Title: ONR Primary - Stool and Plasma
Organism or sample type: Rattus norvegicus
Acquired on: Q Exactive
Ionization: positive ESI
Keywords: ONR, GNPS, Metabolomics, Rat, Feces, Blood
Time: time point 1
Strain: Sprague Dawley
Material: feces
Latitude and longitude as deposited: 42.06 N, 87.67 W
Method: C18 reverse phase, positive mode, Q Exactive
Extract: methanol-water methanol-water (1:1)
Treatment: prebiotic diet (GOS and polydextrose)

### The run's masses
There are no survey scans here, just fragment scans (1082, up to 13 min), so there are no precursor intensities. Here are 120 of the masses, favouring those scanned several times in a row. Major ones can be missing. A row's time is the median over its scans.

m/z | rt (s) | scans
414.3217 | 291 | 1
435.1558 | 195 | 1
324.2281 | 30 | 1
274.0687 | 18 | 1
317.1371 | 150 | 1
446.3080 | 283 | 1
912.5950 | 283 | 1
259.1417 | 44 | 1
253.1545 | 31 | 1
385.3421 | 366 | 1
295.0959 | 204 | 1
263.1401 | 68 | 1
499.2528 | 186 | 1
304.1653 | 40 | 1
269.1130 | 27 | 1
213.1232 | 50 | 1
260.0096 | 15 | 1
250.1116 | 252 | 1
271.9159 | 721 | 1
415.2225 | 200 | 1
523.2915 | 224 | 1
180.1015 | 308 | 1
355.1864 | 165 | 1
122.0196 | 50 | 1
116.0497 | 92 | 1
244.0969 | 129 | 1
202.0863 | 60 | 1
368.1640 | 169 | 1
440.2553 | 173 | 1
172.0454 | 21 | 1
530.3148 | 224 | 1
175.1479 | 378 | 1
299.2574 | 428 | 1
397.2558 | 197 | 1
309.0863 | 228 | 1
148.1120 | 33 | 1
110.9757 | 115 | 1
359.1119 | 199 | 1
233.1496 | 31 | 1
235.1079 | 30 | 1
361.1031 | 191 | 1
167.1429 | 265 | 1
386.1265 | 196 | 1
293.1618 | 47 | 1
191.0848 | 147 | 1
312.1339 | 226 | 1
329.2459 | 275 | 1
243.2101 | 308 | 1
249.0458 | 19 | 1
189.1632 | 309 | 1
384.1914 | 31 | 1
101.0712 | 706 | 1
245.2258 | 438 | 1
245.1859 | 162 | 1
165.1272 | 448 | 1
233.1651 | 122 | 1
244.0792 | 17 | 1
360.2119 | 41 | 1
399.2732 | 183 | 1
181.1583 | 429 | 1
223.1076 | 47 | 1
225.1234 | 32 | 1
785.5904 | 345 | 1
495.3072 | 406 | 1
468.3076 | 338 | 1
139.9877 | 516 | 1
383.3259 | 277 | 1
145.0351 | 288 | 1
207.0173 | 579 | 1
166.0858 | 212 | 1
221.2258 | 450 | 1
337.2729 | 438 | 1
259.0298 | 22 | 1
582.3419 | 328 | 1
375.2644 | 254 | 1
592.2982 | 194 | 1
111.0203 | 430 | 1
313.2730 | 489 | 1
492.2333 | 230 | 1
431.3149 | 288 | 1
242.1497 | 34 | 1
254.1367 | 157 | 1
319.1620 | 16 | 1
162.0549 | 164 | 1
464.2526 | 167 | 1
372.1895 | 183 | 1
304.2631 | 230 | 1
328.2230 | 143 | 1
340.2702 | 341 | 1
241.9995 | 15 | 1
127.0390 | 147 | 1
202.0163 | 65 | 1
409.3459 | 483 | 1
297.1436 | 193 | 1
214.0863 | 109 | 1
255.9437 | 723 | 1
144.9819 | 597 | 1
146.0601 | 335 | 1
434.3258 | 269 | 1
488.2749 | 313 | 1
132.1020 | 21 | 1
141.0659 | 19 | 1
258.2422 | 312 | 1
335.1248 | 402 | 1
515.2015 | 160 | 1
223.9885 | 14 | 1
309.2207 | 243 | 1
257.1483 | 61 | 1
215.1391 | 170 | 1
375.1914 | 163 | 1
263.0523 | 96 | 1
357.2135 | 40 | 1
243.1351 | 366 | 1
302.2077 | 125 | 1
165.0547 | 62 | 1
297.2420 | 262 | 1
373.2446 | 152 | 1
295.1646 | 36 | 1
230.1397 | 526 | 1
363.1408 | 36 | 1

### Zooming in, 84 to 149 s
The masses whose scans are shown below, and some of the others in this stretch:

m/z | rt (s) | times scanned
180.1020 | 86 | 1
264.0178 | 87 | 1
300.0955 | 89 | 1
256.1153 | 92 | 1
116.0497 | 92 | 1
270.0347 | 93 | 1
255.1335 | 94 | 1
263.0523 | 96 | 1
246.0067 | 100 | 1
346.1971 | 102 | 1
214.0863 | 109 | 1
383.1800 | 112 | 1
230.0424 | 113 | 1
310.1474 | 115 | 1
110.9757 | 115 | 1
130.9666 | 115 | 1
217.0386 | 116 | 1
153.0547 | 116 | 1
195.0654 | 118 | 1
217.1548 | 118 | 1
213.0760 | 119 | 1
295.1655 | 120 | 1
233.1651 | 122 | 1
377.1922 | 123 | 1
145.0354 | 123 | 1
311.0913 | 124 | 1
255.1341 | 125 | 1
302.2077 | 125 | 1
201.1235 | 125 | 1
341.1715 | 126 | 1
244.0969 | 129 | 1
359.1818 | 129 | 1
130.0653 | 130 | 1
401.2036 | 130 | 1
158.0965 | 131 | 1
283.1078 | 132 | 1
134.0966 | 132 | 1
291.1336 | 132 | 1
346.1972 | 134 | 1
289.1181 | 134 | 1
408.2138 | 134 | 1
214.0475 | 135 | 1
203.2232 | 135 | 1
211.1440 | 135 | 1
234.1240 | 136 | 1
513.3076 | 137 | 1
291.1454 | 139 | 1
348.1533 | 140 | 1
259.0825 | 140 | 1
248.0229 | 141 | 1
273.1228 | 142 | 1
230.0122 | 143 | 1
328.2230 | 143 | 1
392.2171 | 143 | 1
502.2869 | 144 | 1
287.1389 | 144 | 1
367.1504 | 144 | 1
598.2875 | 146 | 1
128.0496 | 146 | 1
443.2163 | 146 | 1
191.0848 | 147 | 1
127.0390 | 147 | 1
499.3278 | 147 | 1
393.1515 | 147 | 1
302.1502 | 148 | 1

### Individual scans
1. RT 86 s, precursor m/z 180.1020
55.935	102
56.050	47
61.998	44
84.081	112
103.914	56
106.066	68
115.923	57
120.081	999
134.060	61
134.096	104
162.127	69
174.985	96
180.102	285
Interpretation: C10H14NO2+; most likely C10H13NO2 as [M+H]+. No structure assigned. Estimated probability 0.93.
Peak formulas, by exact mass:
56.050 = C3H6N+ (C7H8O2 lost)
84.081 = C5H10N+ (C5H4O2 lost)
106.066 = C7H8N+ (C3H6O2 lost)
120.081 = C8H10N+ (C2H4O2 lost)
134.060 = C8H8NO+ (C2H6O lost)
134.096 = C9H12N+ (CH2O2 lost)
180.102 = C10H14NO2+ (precursor)

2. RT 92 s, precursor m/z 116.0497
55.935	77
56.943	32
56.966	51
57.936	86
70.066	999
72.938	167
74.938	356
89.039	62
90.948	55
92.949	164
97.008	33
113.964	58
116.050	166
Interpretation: Low-mass fragments fit 89.039 C7H5+.

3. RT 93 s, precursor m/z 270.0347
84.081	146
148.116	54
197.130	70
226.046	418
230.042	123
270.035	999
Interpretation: Formula candidates: C12H13ClNO2S+ 0.27. Precursor loses CO2 to 226.046.

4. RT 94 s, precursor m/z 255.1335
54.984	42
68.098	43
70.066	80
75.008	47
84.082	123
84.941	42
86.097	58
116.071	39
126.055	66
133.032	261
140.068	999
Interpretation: Ion formula probably C12H19N2O4+. The call may need more than this one scan. Some main peaks are unassigned, so the spectrum may be mixed.

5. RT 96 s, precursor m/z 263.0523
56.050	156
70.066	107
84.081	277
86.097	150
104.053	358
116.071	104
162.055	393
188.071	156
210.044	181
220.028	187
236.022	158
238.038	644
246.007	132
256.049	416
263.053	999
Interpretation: Low-mass fragments fit 56.050 C3H6N+.

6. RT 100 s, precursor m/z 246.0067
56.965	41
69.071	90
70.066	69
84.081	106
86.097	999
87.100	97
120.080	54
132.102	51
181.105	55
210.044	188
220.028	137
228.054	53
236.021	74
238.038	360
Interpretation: No annotation.

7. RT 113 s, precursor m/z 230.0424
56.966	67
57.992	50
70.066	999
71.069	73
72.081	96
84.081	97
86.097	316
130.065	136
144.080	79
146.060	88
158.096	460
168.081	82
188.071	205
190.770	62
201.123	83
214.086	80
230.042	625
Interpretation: Ion formula probably C10H9NNaO4+. Another ion of the same compound would help confirm this.

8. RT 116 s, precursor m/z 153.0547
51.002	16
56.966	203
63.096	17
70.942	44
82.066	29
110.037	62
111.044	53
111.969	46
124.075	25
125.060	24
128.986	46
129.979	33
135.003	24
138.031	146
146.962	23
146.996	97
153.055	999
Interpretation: Composition C8H9O3+; not identified further. May be an in-source fragment.

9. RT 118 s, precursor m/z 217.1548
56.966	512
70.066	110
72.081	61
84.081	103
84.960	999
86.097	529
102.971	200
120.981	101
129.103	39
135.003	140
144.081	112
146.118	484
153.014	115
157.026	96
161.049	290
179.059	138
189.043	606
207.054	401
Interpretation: Ion formula probably C10H21N2O3+. A better scan would help confirm this. Some main peaks are unassigned, so the spectrum may be mixed.

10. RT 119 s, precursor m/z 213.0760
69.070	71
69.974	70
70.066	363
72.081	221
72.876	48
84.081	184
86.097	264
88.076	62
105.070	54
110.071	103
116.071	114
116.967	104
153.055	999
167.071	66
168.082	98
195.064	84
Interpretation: Precursor loses C2H4O2 to 153.055. Low-mass fragments fit 153.055 C8H9O3+, 110.071 C5H8N3+, 105.070 C8H9+, 70.066 C4H8N+, 69.070 C5H9+. Commonly read as 70.066 (proline immonium), though other structures fit.

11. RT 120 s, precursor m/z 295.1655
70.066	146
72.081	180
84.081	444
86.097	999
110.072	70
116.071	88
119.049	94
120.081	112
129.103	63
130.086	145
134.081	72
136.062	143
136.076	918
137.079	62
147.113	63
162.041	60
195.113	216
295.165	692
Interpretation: [M+H]+ of C15H22N2O4: H-Tyr-Leu-OH, CC(C)CC(NC(=O)C(N)Cc1ccc(O)cc1)C(=O)O, or an isomer much like it. Estimated probability 0.90. Class: Carboxylic acids and derivatives.
Peak formulas, by exact mass:
70.066 = C4H8N+
72.081 = C4H10N+
84.081 = C5H10N+
86.097 = C5H12N+
116.071 = C5H10NO2+ (C10H13NO2 lost)
119.049 = C8H7O+ (C7H16N2O3 lost)
120.081 = C8H10N+ (C7H13NO4 lost)
129.103 = C6H13N2O+ (C9H10O3 lost)
130.086 = C6H12NO2+ (C9H11NO2 lost)
134.081 = C5H12NO3+ (C10H11NO lost)
136.076 = C8H10NO+ (C7H13NO3 lost)
147.113 = C6H15N2O2+ (C9H8O2 lost)
195.113 = C10H15N2O2+ (C5H8O2 lost)
295.165 = C15H23N2O4+ (precursor)

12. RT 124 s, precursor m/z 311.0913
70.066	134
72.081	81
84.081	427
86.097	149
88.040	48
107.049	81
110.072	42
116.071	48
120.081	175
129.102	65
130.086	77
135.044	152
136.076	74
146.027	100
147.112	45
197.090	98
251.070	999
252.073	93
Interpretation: Precursor loses C2H4O2 to 251.070. Low-mass fragments fit 136.076 C8H10NO+, 130.086 C6H12NO2+, 129.102 C6H13N2O+, 120.081 C8H10N+, 107.049 C7H7O+, 86.097 C5H12N+, 84.081 C5H10N+, 72.081 C4H10N+, 70.066 C4H8N+. Commonly read as 120.081 (phenylalanine immonium), 84.081 (lysine or pipecolate immonium), though other structures fit.

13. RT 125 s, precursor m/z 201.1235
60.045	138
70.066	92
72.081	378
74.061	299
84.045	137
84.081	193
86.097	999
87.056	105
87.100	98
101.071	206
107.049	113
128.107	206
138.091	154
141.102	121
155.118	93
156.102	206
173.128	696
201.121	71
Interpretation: C9H17N2O3+; most likely C9H16N2O3 as [M+H]+. No structure assigned. Estimated probability 0.85. Class: Carboxylic acids and derivatives.
Candidates for C9H16N2O3 [M+H]+, with the chance of each:
29% Cyclo-(Ile-Ser), CCC(C)C1NC(=O)C(CO)NC1=O
19% CC(C)CC1N=C(O)C(CO)N=C1O
52% not listed
Peak formulas, by exact mass:
60.045 = C2H6NO+ (C7H11NO2 lost)
70.066 = C4H8N+ (C5H9NO3 lost)
72.081 = C4H10N+ (C5H7NO3 lost)
74.061 = C3H8NO+ (C6H9NO2 lost)
84.045 = C4H6NO+ (C5H11NO2 lost)
84.081 = C5H10N+ (C4H7NO3 lost)
86.097 = C5H12N+ (C4H5NO3 lost)
87.056 = C3H7N2O+ (C6H10O2 lost)
101.071 = C4H9N2O+ (C5H8O2 lost)
107.049 = C7H7O+
128.107 = C7H14NO+ (C2H3NO2 lost)
141.102 = C7H13N2O+ (C2H4O2 lost)
155.118 = C8H15N2O+ (CH2O2 lost)
156.102 = C8H14NO2+ (CH3NO lost)
173.128 = C8H17N2O2+ (CO lost)

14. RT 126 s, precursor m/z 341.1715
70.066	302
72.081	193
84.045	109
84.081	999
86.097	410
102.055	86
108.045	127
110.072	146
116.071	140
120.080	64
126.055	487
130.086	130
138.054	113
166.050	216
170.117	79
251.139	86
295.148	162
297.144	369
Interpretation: Formula candidates: C17H21N6O2+ 0.10. Low-mass fragments fit 130.086 C6H12NO2+, 126.055 C6H8NO2+, 116.071 C5H10NO2+, 110.072 C5H8N3+, 108.045 C6H6NO+, 102.055 C4H8NO2+, 86.097 C5H12N+, 84.081 C5H10N+, 84.045 C4H6NO+, 72.081 C4H10N+, 70.066 C4H8N+. Commonly read as 86.097 (leucine or isoleucine immonium), 84.081 (lysine or pipecolate immonium), 70.066 (proline immonium), though other structures fit.

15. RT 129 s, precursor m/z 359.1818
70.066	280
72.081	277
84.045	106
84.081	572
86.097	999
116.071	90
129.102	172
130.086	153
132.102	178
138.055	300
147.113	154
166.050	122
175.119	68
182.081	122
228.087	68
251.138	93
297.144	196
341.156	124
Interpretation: Formula candidates: C17H23N6O3+ 0.11; C16H27N2O7+ 0.08. Low-mass fragments fit 147.113 C6H15N2O2+, 132.102 C6H14NO2+, 129.102 C6H13N2O+, 116.071 C5H10NO2+, 86.097 C5H12N+, 84.081 C5H10N+, 84.045 C4H6NO+, 72.081 C4H10N+, 70.066 C4H8N+. Commonly read as 86.097 (leucine or isoleucine immonium), 84.081 (lysine or pipecolate immonium), 70.066 (proline immonium), though other structures fit.

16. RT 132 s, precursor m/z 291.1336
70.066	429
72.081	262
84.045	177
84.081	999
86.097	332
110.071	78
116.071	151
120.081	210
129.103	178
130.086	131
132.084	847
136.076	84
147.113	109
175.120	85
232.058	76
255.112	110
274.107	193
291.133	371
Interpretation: Precursor loses 2 H2O to 255.112. Low-mass fragments fit 136.076 C8H10NO+, 130.086 C6H12NO2+, 129.103 C6H13N2O+, 120.081 C8H10N+, 116.071 C5H10NO2+, 110.071 C5H8N3+, 86.097 C5H12N+, 84.081 C5H10N+, 84.045 C4H6NO+, 72.081 C4H10N+, 70.066 C4H8N+. Commonly read as 120.081 (phenylalanine immonium), 86.097 (leucine or isoleucine immonium), 84.081 (lysine or pipecolate immonium), though other structures fit.

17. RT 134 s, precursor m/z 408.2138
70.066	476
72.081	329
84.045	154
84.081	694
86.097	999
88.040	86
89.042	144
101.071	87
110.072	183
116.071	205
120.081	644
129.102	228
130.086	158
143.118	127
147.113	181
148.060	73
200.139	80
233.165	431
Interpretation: [M+H]+ of C20H29N3O6; a weak lead is Leu-Glu-Phe, CC(C)CC(N)C(=O)NC(CCC(=O)O)C(=O)NC(Cc1ccccc1)C(=O)O or something close to it. Estimated probability 0.52.
Peak formulas, by exact mass:
70.066 = C4H8N+
72.081 = C4H10N+
84.045 = C4H6NO+
84.081 = C5H10N+
86.097 = C5H12N+
88.040 = C3H6NO2+
101.071 = C4H9N2O+
110.072 = C5H8N3+
116.071 = C5H10NO2+
120.081 = C8H10N+
129.102 = C6H13N2O+
130.086 = C6H12NO2+
143.118 = C7H15N2O+
147.113 = C6H15N2O2+
148.060 = C5H10NO4+
200.139 = C9H18N3O2+
233.165 = C14H21N2O+ (C6H9NO5 lost)

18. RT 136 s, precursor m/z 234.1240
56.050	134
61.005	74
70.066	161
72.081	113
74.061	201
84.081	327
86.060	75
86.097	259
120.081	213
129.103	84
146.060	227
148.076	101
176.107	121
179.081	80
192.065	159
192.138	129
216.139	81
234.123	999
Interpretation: Ion formula probably C12H16N3O2+. A better scan would help confirm this. Estimated probability 0.79.
Peak formulas, by exact mass:
56.050 = C3H6N+ (C9H10N2O2 lost)
70.066 = C4H8N+ (C8H8N2O2 lost)
72.081 = C4H10N+ (C8H6N2O2 lost)
74.061 = C3H8NO+ (C9H8N2O lost)
84.081 = C5H10N+ (C7H6N2O2 lost)
86.060 = C4H8NO+ (C8H8N2O lost)
86.097 = C5H12N+ (C7H4N2O2 lost)
120.081 = C8H10N+ (C4H6N2O2 lost)
129.103 = C6H13N2O+ (C6H3NO lost)
146.060 = C9H8NO+ (C3H8N2O lost)
148.076 = C9H10NO+ (C3H6N2O lost)
176.107 = C11H14NO+ (CH2N2O lost)
179.081 = C9H11N2O2+ (C3H5N lost)
234.123 = C12H16N3O2+ (precursor)

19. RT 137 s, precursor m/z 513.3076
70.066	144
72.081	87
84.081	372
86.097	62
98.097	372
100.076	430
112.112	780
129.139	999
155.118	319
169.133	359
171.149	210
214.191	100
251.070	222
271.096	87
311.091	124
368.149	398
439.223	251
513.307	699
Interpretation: Low-mass fragments fit 171.149 C9H19N2O+, 155.118 C8H15N2O+, 129.139 C7H17N2+, 112.112 C7H14N+, 100.076 C5H10NO+, 98.097 C6H12N+, 86.097 C5H12N+, 84.081 C5H10N+, 72.081 C4H10N+, 70.066 C4H8N+. Commonly read as 84.081 (lysine or pipecolate immonium), though other structures fit.

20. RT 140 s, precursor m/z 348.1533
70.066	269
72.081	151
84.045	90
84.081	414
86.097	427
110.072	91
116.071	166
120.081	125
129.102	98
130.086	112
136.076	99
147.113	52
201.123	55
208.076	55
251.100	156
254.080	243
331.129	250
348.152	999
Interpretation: Low-mass fragments fit 147.113 C6H15N2O2+, 136.076 C8H10NO+, 130.086 C6H12NO2+, 129.102 C6H13N2O+, 120.081 C8H10N+, 116.071 C5H10NO2+, 110.072 C5H8N3+, 86.097 C5H12N+, 84.081 C5H10N+, 84.045 C4H6NO+, 72.081 C4H10N+. Commonly read as 136.076 (tyrosine immonium), 120.081 (phenylalanine immonium), 110.072 (histidine immonium), though other structures fit.

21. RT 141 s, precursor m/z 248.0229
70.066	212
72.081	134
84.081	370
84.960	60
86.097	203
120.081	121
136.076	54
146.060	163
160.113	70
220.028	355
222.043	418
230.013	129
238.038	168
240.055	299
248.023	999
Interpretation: Reads as calcium adduct ion (CaC10H10NO4+). Estimated probability 0.82.

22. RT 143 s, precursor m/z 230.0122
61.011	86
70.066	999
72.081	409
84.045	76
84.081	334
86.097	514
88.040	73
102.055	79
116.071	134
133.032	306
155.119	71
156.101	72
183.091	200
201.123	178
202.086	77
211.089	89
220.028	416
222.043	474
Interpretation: Low-mass fragments fit 88.040 C3H6NO2+, 84.045 C4H6NO+.

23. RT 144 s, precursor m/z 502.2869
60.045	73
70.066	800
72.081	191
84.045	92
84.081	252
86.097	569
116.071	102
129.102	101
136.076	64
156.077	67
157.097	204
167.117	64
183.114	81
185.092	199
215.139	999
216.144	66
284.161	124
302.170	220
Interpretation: C22H40N5O8+; most likely C22H39N5O8 as [M+H]+. No structure assigned. Estimated probability 0.77. Class: Polypeptides.
Peak formulas, by exact mass:
60.045 = C2H6NO+
70.066 = C4H8N+
72.081 = C4H10N+
84.045 = C4H6NO+
84.081 = C5H10N+
86.097 = C5H12N+
116.071 = C5H10NO2+
129.102 = C6H13N2O+
136.076 = C8H10NO+
156.077 = C6H10N3O2+
157.097 = C7H13N2O2+
183.114 = C9H15N2O2+
185.092 = C8H13N2O3+
215.139 = C10H19N2O3+
284.161 = C13H22N3O4+
302.170 = C13H24N3O5+

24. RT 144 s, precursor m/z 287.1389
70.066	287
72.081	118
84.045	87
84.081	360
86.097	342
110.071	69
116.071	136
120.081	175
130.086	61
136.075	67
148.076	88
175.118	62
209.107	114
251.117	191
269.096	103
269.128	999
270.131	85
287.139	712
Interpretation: Low-mass fragments fit 120.081 C8H10N+, 116.071 C5H10NO2+, 110.071 C5H8N3+, 86.097 C5H12N+, 84.081 C5H10N+, 84.045 C4H6NO+, 72.081 C4H10N+, 70.066 C4H8N+. Commonly read as 120.081 (phenylalanine immonium), 86.097 (leucine or isoleucine immonium), 84.081 (lysine or pipecolate immonium), though other structures fit.

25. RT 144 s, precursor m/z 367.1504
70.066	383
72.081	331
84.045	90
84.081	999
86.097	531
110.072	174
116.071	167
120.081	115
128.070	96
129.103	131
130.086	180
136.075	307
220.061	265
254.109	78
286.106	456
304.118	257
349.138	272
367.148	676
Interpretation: Formula candidates: C17H23N2O7+ 0.34; C18H19N6O3+ 0.17. Low-mass fragments fit 130.086 C6H12NO2+, 129.103 C6H13N2O+, 128.070 C6H10NO2+, 120.081 C8H10N+, 116.071 C5H10NO2+, 110.072 C5H8N3+, 86.097 C5H12N+, 84.081 C5H10N+, 84.045 C4H6NO+, 72.081 C4H10N+, 70.066 C4H8N+. Commonly read as 110.072 (histidine immonium), 86.097 (leucine or isoleucine immonium), 84.081 (lysine or pipecolate immonium), though other structures fit.

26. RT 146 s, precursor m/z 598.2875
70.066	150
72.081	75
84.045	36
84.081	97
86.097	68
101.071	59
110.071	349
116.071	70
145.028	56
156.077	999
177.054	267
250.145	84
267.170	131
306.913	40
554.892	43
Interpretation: Low-mass fragments fit 156.077 C6H10N3O2+, 116.071 C5H10NO2+, 110.071 C5H8N3+, 101.071 C4H9N2O+, 86.097 C5H12N+, 84.081 C5H10N+, 72.081 C4H10N+, 70.066 C4H8N+. Commonly read as 110.071 (histidine immonium), 70.066 (proline immonium), though other structures fit.

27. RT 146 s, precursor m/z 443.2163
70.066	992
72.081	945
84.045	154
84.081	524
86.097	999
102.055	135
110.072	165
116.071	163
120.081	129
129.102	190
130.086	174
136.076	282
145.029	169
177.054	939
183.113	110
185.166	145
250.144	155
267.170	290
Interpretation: Composition C24H31N2O6+; not identified further. Estimated probability 0.92. Class: Cinnamic acids and derivatives. A better scan would help confirm this.
Peak formulas, by exact mass:
70.066 = C4H8N+
72.081 = C4H10N+
84.045 = C4H6NO+
84.081 = C5H10N+
86.097 = C5H12N+
102.055 = C4H8NO2+
116.071 = C5H10NO2+
120.081 = C8H10N+
129.102 = C6H13N2O+
130.086 = C6H12NO2+
136.076 = C8H10NO+
145.029 = C9H5O2+
177.054 = C10H9O3+
183.113 = C9H15N2O2+
185.166 = C10H21N2O+
250.144 = C14H20NO3+ (C10H11NO3 lost)

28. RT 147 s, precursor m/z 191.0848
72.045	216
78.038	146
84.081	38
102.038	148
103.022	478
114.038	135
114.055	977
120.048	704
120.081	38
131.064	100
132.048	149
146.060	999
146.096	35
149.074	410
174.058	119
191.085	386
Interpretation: C7H15N2O2S+; most likely C7H14N2O2S as [M+H]+. No structure assigned. Estimated probability 0.82. Class: Carboxylic acids and derivatives.
Candidates for C7H14N2O2S [M+H]+, with the chance of each:
24% S-[2-(3-aminopropanoylamino)ethyl] ethanethioate, CC(=O)SCCNC(=O)CCN
5% 3-acetamido-N-(2-sulfanylethyl)propanamide, CC(=O)NCCC(=O)NCCS
4% CC(=O)NCCC(=O)SCCN (in silico)
67% not listed
Peak formulas, by exact mass:
72.045 = C3H6NO+ (C4H9NOS lost)
78.038 = C2H8NS+ (C5H7NO2 lost)
102.038 = C4H8NS+ (C3H7NO2 lost)
103.022 = C4H7OS+ (C3H8N2O lost)
114.038 = C5H8NS+ (C2H7NO2 lost)
114.055 = C5H8NO2+ (C2H7NS lost)
120.048 = C4H10NOS+ (C3H5NO lost)
131.064 = C5H11N2S+ (C2H4O2 lost)
132.048 = C5H10NOS+ (C2H5NO lost)
149.074 = C5H13N2OS+ (C2H2O lost)
174.058 = C7H12NO2S+ (NH3 lost)
191.085 = C7H15N2O2S+ (precursor)

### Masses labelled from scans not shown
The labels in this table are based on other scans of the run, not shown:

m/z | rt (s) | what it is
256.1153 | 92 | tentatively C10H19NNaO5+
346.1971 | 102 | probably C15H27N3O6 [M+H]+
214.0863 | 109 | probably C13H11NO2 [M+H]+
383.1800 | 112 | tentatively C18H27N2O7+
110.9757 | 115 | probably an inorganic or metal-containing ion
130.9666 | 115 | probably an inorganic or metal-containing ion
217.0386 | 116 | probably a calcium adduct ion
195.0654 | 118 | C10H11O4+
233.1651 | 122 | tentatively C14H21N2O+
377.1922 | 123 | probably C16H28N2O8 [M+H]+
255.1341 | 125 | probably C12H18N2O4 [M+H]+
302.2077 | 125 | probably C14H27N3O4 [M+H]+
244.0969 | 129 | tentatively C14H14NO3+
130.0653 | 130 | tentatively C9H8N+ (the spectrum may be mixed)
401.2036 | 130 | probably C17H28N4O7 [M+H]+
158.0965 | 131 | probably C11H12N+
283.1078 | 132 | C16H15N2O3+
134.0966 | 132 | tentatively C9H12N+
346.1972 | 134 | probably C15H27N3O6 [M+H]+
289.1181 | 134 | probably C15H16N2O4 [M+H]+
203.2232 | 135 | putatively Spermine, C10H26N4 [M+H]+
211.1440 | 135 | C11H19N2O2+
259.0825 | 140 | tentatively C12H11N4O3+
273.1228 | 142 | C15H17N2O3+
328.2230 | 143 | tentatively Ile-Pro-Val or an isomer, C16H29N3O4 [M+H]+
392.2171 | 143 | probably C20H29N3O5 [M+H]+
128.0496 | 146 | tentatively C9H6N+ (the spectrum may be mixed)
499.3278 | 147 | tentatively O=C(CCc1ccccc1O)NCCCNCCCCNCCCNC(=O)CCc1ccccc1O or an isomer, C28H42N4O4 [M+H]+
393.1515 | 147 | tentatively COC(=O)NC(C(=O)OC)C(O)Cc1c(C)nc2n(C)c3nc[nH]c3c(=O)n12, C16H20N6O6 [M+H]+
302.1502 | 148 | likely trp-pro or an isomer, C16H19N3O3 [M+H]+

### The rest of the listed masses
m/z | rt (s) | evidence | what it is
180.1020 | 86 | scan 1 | probably C10H13NO2 [M+H]+
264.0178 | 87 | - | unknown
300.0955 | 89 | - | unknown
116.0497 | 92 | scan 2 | unknown
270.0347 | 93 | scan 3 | unknown
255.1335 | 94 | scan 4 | tentatively C12H19N2O4+ (the spectrum may be mixed)
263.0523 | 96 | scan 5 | unknown
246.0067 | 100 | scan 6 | unknown
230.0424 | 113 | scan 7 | tentatively C10H9NNaO4+
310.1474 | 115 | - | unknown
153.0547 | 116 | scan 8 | probably C8H9O3+
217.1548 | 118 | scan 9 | tentatively C10H21N2O3+ (the spectrum may be mixed)
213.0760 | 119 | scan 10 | unknown
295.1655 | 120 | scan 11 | H-Tyr-Leu-OH or an isomer, C15H22N2O4 [M+H]+
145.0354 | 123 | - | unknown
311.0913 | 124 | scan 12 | unknown
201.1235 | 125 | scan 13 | probably C9H16N2O3 [M+H]+
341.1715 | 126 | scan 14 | unknown
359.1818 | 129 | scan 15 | unknown
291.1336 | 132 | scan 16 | unknown
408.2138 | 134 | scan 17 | tentatively Leu-Glu-Phe or an isomer, C20H29N3O6 [M+H]+
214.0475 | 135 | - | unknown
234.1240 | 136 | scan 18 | tentatively C12H16N3O2+
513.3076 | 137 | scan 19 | unknown
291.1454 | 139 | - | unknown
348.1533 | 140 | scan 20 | unknown
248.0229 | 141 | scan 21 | probably a calcium adduct ion
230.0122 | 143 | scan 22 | unknown
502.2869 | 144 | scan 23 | probably C22H39N5O8 [M+H]+
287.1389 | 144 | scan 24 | unknown
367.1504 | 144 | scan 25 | unknown
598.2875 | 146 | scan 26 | unknown
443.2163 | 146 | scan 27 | probably C24H31N2O6+
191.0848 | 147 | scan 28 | probably C7H14N2O2S [M+H]+
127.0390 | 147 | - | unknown